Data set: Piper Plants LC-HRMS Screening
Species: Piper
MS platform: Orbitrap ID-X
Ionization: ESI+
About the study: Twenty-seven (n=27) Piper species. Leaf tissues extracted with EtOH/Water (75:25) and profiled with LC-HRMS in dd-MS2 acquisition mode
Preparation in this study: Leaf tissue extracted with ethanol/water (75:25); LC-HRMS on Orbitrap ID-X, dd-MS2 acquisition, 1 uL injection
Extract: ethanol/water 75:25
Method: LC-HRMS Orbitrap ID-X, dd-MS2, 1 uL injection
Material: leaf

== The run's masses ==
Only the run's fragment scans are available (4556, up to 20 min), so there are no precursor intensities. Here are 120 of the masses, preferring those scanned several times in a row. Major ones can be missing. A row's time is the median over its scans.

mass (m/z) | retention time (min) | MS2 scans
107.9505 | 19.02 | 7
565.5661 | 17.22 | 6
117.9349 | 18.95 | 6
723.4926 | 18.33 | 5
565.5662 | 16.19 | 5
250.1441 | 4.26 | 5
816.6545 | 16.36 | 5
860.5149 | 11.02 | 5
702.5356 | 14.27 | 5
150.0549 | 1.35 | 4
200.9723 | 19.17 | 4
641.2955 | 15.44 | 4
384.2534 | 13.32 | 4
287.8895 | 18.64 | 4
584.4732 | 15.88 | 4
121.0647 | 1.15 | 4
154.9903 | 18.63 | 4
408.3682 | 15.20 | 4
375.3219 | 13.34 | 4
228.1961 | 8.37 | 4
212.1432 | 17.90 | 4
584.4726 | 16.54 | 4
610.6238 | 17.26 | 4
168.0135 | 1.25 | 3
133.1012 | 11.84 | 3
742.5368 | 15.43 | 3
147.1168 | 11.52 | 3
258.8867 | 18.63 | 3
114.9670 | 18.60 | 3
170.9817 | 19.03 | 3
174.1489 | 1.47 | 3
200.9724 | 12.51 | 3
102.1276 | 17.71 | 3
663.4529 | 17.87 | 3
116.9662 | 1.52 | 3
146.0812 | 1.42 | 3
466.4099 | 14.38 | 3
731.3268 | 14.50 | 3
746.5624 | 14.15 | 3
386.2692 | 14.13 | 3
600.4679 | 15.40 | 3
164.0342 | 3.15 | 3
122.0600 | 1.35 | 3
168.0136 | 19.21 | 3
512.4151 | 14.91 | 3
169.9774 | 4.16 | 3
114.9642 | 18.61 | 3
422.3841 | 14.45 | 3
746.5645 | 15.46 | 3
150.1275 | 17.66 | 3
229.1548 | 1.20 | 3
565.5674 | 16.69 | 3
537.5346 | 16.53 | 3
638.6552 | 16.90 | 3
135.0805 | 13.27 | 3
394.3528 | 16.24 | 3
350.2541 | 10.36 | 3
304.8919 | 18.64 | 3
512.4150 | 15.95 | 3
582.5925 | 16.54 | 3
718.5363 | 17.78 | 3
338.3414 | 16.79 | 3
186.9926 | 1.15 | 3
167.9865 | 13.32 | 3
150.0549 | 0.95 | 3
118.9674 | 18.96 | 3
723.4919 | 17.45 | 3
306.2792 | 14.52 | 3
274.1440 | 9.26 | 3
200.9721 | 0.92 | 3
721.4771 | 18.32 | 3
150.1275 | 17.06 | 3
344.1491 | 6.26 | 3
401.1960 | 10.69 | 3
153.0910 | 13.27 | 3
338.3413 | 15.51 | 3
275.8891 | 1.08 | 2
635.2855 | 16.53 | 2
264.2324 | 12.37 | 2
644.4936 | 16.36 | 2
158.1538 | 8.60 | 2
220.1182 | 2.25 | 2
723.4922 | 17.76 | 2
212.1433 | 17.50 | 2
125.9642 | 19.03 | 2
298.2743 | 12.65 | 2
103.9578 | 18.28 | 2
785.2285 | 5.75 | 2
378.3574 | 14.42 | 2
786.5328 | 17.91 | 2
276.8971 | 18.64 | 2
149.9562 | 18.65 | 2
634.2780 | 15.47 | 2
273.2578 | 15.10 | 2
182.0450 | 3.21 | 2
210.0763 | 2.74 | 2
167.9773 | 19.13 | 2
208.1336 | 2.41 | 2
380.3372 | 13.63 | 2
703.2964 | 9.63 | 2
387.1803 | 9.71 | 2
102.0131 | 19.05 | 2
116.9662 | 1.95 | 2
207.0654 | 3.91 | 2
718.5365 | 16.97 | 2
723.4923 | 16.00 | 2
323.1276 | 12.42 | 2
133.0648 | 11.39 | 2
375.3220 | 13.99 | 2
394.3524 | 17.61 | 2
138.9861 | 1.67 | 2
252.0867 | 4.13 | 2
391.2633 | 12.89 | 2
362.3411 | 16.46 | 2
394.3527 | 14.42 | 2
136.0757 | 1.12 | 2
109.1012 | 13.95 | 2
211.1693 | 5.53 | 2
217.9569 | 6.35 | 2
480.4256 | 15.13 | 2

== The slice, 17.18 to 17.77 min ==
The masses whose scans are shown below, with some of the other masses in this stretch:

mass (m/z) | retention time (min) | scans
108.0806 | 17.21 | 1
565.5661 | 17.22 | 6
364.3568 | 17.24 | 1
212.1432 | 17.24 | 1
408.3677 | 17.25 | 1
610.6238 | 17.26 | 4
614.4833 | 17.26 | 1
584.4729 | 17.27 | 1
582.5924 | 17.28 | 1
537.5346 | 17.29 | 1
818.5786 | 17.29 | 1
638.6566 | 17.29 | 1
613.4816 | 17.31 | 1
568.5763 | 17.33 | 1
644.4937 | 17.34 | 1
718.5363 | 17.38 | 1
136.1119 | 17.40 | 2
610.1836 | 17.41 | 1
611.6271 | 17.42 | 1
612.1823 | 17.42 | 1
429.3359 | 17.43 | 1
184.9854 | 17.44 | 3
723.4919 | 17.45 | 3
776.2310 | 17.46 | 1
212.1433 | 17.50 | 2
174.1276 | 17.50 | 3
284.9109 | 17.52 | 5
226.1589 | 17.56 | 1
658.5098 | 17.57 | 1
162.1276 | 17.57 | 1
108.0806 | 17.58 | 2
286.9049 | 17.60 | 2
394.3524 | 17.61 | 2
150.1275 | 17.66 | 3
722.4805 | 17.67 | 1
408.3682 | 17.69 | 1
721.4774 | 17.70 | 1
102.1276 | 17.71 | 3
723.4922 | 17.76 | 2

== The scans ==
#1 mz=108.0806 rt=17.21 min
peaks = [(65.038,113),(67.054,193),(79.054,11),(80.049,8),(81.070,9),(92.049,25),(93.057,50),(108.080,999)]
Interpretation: Ion formula C7H10N+; adduct and structure open. Likely class: Pyridines and derivatives.
Peak formulas, by exact mass: m/z 65.038 C5H5+ (C2H5N lost); m/z 67.054 C5H7+ (C2H3N lost); m/z 79.054 C6H7+ (CH3N lost); m/z 80.049 C5H6N+ (C2H4 lost); m/z 81.070 C6H9+ (HCN lost); m/z 92.049 C6H6N+ (CH4 lost); m/z 93.057 C6H7N+•; m/z 108.080 C7H10N+ precursor

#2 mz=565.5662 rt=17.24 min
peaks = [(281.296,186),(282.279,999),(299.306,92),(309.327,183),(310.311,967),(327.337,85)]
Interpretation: Likely N-[2-(hexadecanoylamino)ethyl]octadecanamide, CCCCCCCCCCCCCCCCCC(=O)NCCNC(=O)CCCCCCCCCCCCCCC or a close isomer (C36H72N2O2, [M+H]+).
Peak formulas, by exact mass: m/z 282.279 C18H36NO+; m/z 299.306 C18H39N2O+; m/z 309.327 C20H41N2+; m/z 310.311 C20H40NO+; m/z 327.337 C20H43N2O+

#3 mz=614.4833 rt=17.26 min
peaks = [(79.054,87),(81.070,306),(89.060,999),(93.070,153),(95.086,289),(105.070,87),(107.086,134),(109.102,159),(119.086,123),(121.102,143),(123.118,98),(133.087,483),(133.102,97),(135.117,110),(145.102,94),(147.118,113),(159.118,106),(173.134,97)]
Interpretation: Best ion formula, uncertain: C39H65O5+.

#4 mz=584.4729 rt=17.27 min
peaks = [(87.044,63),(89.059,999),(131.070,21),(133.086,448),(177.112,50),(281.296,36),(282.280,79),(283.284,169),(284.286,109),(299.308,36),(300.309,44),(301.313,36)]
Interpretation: Tentatively CCCCCCCCCCCCCCOCCOCCOCCOCCOCCOCCOCCOCCO or a related isomer (C30H62O9, [M+NH4]+). Likely class: Organooxygen compounds.
Peak formulas, by exact mass: m/z 87.044 C4H7O2+; m/z 89.059 C4H9O2+; m/z 133.086 C6H13O3+; m/z 177.112 C8H17O4+

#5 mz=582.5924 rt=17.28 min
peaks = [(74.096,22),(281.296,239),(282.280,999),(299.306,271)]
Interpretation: Comes out with scan 2, and the two masses fit one molecule, C36H72N2O2, as [M+H]+ there and [M+NH4]+ here. That would make the ion C36H76N3O2+.
Peak formulas, by exact mass: m/z 282.280 C18H36NO+
Ranked candidates for C36H72N2O2 [M+NH4]+: N-[2-(hexadecanoylamino)ethyl]octadecanamide, CCCCCCCCCCCCCCCCCC(=O)NCCNC(=O)CCCCCCCCCCCCCCC: 43%; not listed: 57%

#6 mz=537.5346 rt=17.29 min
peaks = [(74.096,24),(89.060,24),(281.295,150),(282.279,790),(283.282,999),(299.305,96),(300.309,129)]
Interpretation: Ion formula C34H69N2O2+; adduct and structure open. Much of the strong signal is not assigned to this ion.

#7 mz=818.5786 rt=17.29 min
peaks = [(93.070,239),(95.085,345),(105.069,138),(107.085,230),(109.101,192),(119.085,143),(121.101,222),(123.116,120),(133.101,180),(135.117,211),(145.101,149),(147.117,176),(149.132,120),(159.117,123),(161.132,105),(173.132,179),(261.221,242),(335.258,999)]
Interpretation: By mass alone: 173.132 C13H17+, 161.132 C12H17+, 159.117 C12H15+, 149.132 C11H17+, 147.117 C11H15+, 145.101 C11H13+, 135.117 C10H15+, 133.101 C10H13+, 123.116 C9H15+, 121.101 C9H13+, 119.085 C9H11+, 109.101 C8H13+, 107.085 C8H11+, 105.069 C8H9+, 95.085 C7H11+, 93.070 C7H9+.

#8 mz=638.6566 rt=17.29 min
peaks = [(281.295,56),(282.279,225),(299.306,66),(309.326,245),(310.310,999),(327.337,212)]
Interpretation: Tentative formulas, best first: C40H84N3O2+ 0.33.

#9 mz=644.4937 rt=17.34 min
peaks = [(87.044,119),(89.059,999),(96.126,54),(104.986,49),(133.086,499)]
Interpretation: Tentatively CCCCCCCCCCCCOCCOCCOCCOCCOCCOCCOCCOCCOCCOCCO or a related isomer (C32H66O11, [M+NH4]+). Likely class: Organooxygen compounds.
Peak formulas, by exact mass: m/z 87.044 C4H7O2+; m/z 89.059 C4H9O2+; m/z 133.086 C6H13O3+

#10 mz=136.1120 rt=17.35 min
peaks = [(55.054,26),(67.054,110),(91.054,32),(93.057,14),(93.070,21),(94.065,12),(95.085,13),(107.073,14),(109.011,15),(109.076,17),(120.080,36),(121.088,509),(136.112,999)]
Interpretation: Ion formula C9H14N+; adduct and structure open.
Peak formulas, by exact mass: m/z 55.054 C4H7+ (C5H7N lost); m/z 67.054 C5H7+ (C4H7N lost); m/z 91.054 C7H7+ (C2H7N lost); m/z 93.070 C7H9+ (C2H5N lost); m/z 120.080 C8H10N+ (CH4 lost); m/z 121.088 C8H11N+•; m/z 136.112 C9H14N+ precursor

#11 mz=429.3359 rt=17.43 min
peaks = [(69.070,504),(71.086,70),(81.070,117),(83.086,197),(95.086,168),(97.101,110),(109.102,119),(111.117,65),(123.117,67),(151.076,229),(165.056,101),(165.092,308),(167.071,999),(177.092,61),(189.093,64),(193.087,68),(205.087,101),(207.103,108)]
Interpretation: Ion formula C28H45O3+; adduct and structure open.

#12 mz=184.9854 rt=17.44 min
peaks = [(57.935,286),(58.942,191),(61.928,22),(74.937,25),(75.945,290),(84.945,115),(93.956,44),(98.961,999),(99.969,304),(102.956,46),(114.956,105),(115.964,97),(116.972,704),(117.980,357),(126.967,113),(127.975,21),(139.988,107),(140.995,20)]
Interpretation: Reads as inorganic or metal-containing ion.

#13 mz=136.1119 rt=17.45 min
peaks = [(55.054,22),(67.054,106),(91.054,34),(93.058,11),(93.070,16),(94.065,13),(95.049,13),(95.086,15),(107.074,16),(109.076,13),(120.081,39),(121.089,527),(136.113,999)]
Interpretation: Ion formula C9H14N+; adduct and structure open.
Peak formulas, by exact mass: m/z 55.054 C4H7+ (C5H7N lost); m/z 67.054 C5H7+ (C4H7N lost); m/z 91.054 C7H7+ (C2H7N lost); m/z 120.081 C8H10N+ (CH4 lost); m/z 121.089 C8H11N+•; m/z 136.113 C9H14N+ precursor

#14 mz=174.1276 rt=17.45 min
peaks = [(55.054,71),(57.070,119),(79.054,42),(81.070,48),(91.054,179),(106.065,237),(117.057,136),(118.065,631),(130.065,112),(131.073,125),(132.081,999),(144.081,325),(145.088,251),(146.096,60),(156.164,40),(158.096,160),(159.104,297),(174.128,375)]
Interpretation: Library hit: 2,2,4-Trimethyl-1,2-dihydroquinoline; C12H15N; [M+H]+; CC1=CC(C)(C)Nc2ccccc21.
Peak formulas, by exact mass: m/z 57.070 C4H9+ (C8H7N lost); m/z 79.054 C6H7+ (C6H9N lost); m/z 91.054 C7H7+ (C5H9N lost); m/z 106.065 C7H8N+ (C5H8 lost); m/z 117.057 C8H7N+•; m/z 118.065 C8H8N+ (C4H8 lost); m/z 130.065 C9H8N+ (C3H8 lost); m/z 131.073 C9H9N+•; m/z 132.081 C9H10N+ (C3H6 lost); m/z 144.081 C10H10N+ (C2H6 lost); m/z 145.088 C10H11N+•; m/z 146.096 C10H12N+ (C2H4 lost); m/z 158.096 C11H12N+ (CH4 lost); m/z 159.104 C11H13N+•; m/z 174.128 C12H16N+ precursor

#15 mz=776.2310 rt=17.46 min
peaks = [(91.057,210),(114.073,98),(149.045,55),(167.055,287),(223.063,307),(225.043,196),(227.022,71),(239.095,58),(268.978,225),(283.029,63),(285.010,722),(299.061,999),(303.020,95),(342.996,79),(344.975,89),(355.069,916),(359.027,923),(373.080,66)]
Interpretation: Reads as siloxane background ion.

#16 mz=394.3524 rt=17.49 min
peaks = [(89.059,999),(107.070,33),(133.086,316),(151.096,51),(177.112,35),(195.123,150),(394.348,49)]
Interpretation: Likely formula C21H44O5 ([M+NH4]+, ion C21H48NO5+). Likely class: Organooxygen compounds.
Peak formulas, by exact mass: m/z 151.096 C6H15O4+; m/z 195.123 C8H19O5+ (C13H29N lost); m/z 394.348 C21H48NO5+ precursor
Ranked candidates for C21H44O5 [M+NH4]+: 2-[2-[2-(2-tridecoxyethoxy)ethoxy]ethoxy]ethanol, CCCCCCCCCCCCCOCCOCCOCCOCCO: 13%; 2-[2-[2-(2-tridecan-7-yloxyethoxy)ethoxy]ethoxy]ethanol, CCCCCCC(CCCCCC)OCCOCCOCCOCCO: 6%; CCCCCCCCCCCC(C)OCCOCCOCCOCCO (in silico): 4%; not listed: 77%

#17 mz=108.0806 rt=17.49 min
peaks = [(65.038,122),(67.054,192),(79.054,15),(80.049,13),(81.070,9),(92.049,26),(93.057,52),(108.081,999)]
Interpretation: Ion formula C7H10N+; adduct and structure open. Likely class: Pyridines and derivatives.
Peak formulas, by exact mass: m/z 65.038 C5H5+ (C2H5N lost); m/z 67.054 C5H7+ (C2H3N lost); m/z 79.054 C6H7+ (CH3N lost); m/z 80.049 C5H6N+ (C2H4 lost); m/z 81.070 C6H9+ (HCN lost); m/z 92.049 C6H6N+ (CH4 lost); m/z 93.057 C6H7N+•; m/z 108.081 C7H10N+ precursor

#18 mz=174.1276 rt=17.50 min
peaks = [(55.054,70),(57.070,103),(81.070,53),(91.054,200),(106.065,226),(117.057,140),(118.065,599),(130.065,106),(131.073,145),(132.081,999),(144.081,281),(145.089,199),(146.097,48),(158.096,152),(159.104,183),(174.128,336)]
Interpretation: Putatively 2,2,4-Trimethyl-1,2-dihydroquinoline (C12H15N, [M+H]+): CC1=CC(C)(C)Nc2ccccc21 A positional isomer or stereoisomer could give the same spectrum.
Peak formulas, by exact mass: m/z 57.070 C4H9+ (C8H7N lost); m/z 91.054 C7H7+ (C5H9N lost); m/z 106.065 C7H8N+ (C5H8 lost); m/z 117.057 C8H7N+•; m/z 118.065 C8H8N+ (C4H8 lost); m/z 130.065 C9H8N+ (C3H8 lost); m/z 131.073 C9H9N+•; m/z 132.081 C9H10N+ (C3H6 lost); m/z 144.081 C10H10N+ (C2H6 lost); m/z 145.089 C10H11N+•; m/z 146.097 C10H12N+ (C2H4 lost); m/z 158.096 C11H12N+ (CH4 lost); m/z 159.104 C11H13N+•; m/z 174.128 C12H16N+ precursor

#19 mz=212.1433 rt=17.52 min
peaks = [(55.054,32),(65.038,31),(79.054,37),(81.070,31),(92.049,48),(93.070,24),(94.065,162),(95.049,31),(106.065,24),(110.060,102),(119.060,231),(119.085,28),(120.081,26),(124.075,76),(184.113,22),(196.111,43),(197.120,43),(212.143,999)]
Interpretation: Best ion formula, uncertain: C15H18N+.
Peak formulas, by exact mass: m/z 55.054 C4H7+ (C11H11N lost); m/z 65.038 C5H5+ (C10H13N lost); m/z 79.054 C6H7+ (C9H11N lost); m/z 81.070 C6H9+ (C9H9N lost); m/z 92.049 C6H6N+ (C9H12 lost); m/z 93.070 C7H9+ (C8H9N lost); m/z 94.065 C6H8N+ (C9H10 lost); m/z 106.065 C7H8N+ (C8H10 lost); m/z 119.085 C9H11+ (C6H7N lost); m/z 120.081 C8H10N+ (C7H8 lost); m/z 196.111 C14H14N+ (CH4 lost); m/z 197.120 C14H15N+•; m/z 212.143 C15H18N+ precursor

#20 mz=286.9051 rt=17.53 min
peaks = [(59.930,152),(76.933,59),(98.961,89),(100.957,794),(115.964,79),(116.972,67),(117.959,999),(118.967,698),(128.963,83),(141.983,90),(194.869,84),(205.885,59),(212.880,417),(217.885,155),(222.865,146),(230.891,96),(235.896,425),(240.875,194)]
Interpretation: Reads as inorganic or metal-containing ion.

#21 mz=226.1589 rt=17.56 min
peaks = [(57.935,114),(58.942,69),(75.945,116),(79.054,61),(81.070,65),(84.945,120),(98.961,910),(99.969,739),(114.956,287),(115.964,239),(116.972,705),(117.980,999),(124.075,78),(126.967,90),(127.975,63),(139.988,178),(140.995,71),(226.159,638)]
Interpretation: Best ion formula, uncertain: C16H20N+. The call may need more than this one scan. Much of the strong signal is not assigned to this ion.

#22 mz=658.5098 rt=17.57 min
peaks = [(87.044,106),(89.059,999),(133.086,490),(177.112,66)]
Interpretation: Likely formula C33H68O11 ([M+NH4]+, ion C33H72NO11+). Likely class: Organooxygen compounds.
Peak formulas, by exact mass: m/z 87.044 C4H7O2+; m/z 89.059 C4H9O2+; m/z 133.086 C6H13O3+; m/z 177.112 C8H17O4+
Ranked candidates for C33H68O11 [M+NH4]+: C13-Alcohol-10-ethoxylate, CCCCCCCCCCCCCOCCOCCOCCOCCOCCOCCOCCOCCOCCOCCO: 23%; CCCCCCCCCCCC(C)OCCOCCOCCOCCOCCOCCOCCOCCOCCOCCO: 20%; CC(C)CCCCCCCCCCOCCOCCOCCOCCOCCOCCOCCOCCOCCOCCO: 5%; not listed: 52%

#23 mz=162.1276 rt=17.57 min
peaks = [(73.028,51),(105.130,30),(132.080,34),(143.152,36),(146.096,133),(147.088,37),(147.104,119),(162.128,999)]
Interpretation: Best ion formula, uncertain: C11H16N+.
Peak formulas, by exact mass: m/z 132.080 C9H10N+ (C2H6 lost); m/z 146.096 C10H12N+ (CH4 lost); m/z 147.104 C10H13N+•; m/z 162.128 C11H16N+ precursor
Ranked candidates: (4-ethenylphenyl)-trimethylazanium, C=Cc1ccc([N+](C)(C)C)cc1 as [M]+: 10%; 1,1,3-trimethyl-2,3-dihydroindol-1-ium, CC1C[N+](C)(C)c2ccccc21 as [M]+: 5%; (2-ethenylphenyl)-trimethylazanium, C=Cc1ccccc1[N+](C)(C)C as [M]+: 4%; 2,5-dimethyl-5,6,7,8-tetrahydroquinoline, Cc1ccc2c(n1)CCCC2C as [M+H]+: 4%; Cc1ccc2c(c1)CC[N+]2(C)C as [M]+ (in silico): 3%; not listed: 74%

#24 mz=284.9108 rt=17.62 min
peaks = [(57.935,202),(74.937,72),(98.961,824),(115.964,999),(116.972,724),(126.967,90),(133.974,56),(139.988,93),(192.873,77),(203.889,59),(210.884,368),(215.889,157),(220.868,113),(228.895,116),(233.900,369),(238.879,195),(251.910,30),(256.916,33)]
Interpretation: Reads as inorganic or metal-containing ion.

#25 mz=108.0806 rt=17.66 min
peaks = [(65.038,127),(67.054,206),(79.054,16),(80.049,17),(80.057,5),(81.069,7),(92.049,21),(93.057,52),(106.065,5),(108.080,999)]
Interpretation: Ion formula C7H10N+; adduct and structure open.
Peak formulas, by exact mass: m/z 65.038 C5H5+ (C2H5N lost); m/z 67.054 C5H7+ (C2H3N lost); m/z 79.054 C6H7+ (CH3N lost); m/z 80.049 C5H6N+ (C2H4 lost); m/z 92.049 C6H6N+ (CH4 lost); m/z 93.057 C6H7N+•; m/z 108.080 C7H10N+ precursor

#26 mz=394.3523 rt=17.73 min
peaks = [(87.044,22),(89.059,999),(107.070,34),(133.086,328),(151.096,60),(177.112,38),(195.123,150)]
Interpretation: Likely formula C21H44O5 ([M+NH4]+, ion C21H48NO5+).
Peak formulas, by exact mass: m/z 151.096 C6H15O4+; m/z 195.123 C8H19O5+ (C13H29N lost)
Ranked candidates for C21H44O5 [M+NH4]+: 2-[2-[2-(2-tridecoxyethoxy)ethoxy]ethoxy]ethanol, CCCCCCCCCCCCCOCCOCCOCCOCCO: 13%; 2-[2-[2-(2-tridecan-7-yloxyethoxy)ethoxy]ethoxy]ethanol, CCCCCCC(CCCCCC)OCCOCCOCCOCCO: 6%; CCCCCCCCCCCC(C)OCCOCCOCCOCCO (in silico): 4%; not listed: 77%

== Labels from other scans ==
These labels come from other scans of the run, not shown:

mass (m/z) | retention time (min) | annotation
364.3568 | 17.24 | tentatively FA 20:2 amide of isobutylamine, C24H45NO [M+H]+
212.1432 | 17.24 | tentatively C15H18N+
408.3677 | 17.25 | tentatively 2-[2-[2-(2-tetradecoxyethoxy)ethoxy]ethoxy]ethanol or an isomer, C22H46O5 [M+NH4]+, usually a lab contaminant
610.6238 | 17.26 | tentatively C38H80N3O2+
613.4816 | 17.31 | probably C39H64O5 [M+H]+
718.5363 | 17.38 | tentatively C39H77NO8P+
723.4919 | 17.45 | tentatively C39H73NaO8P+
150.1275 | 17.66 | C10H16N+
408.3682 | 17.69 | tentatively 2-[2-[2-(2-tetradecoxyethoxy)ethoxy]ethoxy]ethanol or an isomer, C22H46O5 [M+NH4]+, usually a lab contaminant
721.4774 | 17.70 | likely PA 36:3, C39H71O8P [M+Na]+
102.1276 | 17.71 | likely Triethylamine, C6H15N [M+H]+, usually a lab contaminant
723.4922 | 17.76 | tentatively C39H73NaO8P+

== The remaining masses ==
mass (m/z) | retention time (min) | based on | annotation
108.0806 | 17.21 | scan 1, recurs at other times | C7H10N+ (perhaps background, or a peak's tail)
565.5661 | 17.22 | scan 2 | likely N-[2-(hexadecanoylamino)ethyl]octadecanamide or an isomer, C36H72N2O2 [M+H]+, usually a lab contaminant
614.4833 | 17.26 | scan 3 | perhaps an isotope peak of C39H65O5+
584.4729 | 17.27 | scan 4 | tentatively CCCCCCCCCCCCCCOCCOCCOCCOCCOCCOCCOCCOCCO or an isomer, C30H62O9 [M+NH4]+, usually a lab contaminant
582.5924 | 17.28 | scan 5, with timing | probably [M+NH4]+ of the molecule that gives 565.5661 (likely N-[2-(hexadecanoylamino)ethyl]octadecanamide or an isomer), usually a lab contaminant
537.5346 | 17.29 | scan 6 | probably C34H69N2O2+ (the spectrum may be mixed)
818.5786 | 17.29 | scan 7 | unassigned
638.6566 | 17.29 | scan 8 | unassigned
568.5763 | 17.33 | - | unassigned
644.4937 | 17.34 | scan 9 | tentatively CCCCCCCCCCCCOCCOCCOCCOCCOCCOCCOCCOCCOCCOCCO or an isomer, C32H66O11 [M+NH4]+, usually a lab contaminant
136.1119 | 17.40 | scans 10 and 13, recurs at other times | C9H14N+ (perhaps background, or a peak's tail)
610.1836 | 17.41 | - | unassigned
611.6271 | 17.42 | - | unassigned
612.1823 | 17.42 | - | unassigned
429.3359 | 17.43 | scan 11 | probably C28H45O3+
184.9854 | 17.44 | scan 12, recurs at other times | probably an inorganic or metal-containing ion (perhaps background, or a peak's tail)
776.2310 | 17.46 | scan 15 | probably a siloxane background ion
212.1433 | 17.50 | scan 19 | tentatively C15H18N+
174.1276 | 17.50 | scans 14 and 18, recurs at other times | putatively 2,2,4-Trimethyl-1,2-dihydroquinoline, C12H15N [M+H]+, usually a lab contaminant (perhaps background, or a peak's tail)
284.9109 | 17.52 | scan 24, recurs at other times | probably an inorganic or metal-containing ion (perhaps background, or a peak's tail)
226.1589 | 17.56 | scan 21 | tentatively C16H20N+ (the spectrum may be mixed)
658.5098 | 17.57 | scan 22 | probably C33H68O11 [M+NH4]+
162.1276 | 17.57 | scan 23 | tentatively C11H16N+
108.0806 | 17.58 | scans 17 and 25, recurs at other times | C7H10N+ (perhaps background, or a peak's tail)
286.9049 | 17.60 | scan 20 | probably an inorganic or metal-containing ion
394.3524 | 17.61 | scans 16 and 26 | probably C21H44O5 [M+NH4]+
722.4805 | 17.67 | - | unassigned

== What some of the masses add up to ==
- At 17.22 min, 2 masses probably come from one molecule, likely N-[2-(hexadecanoylamino)ethyl]octadecanamide or an isomer (C36H72N2O2), usually a lab contaminant: 565.5661 [M+H]+ and 582.5924 [M+NH4]+.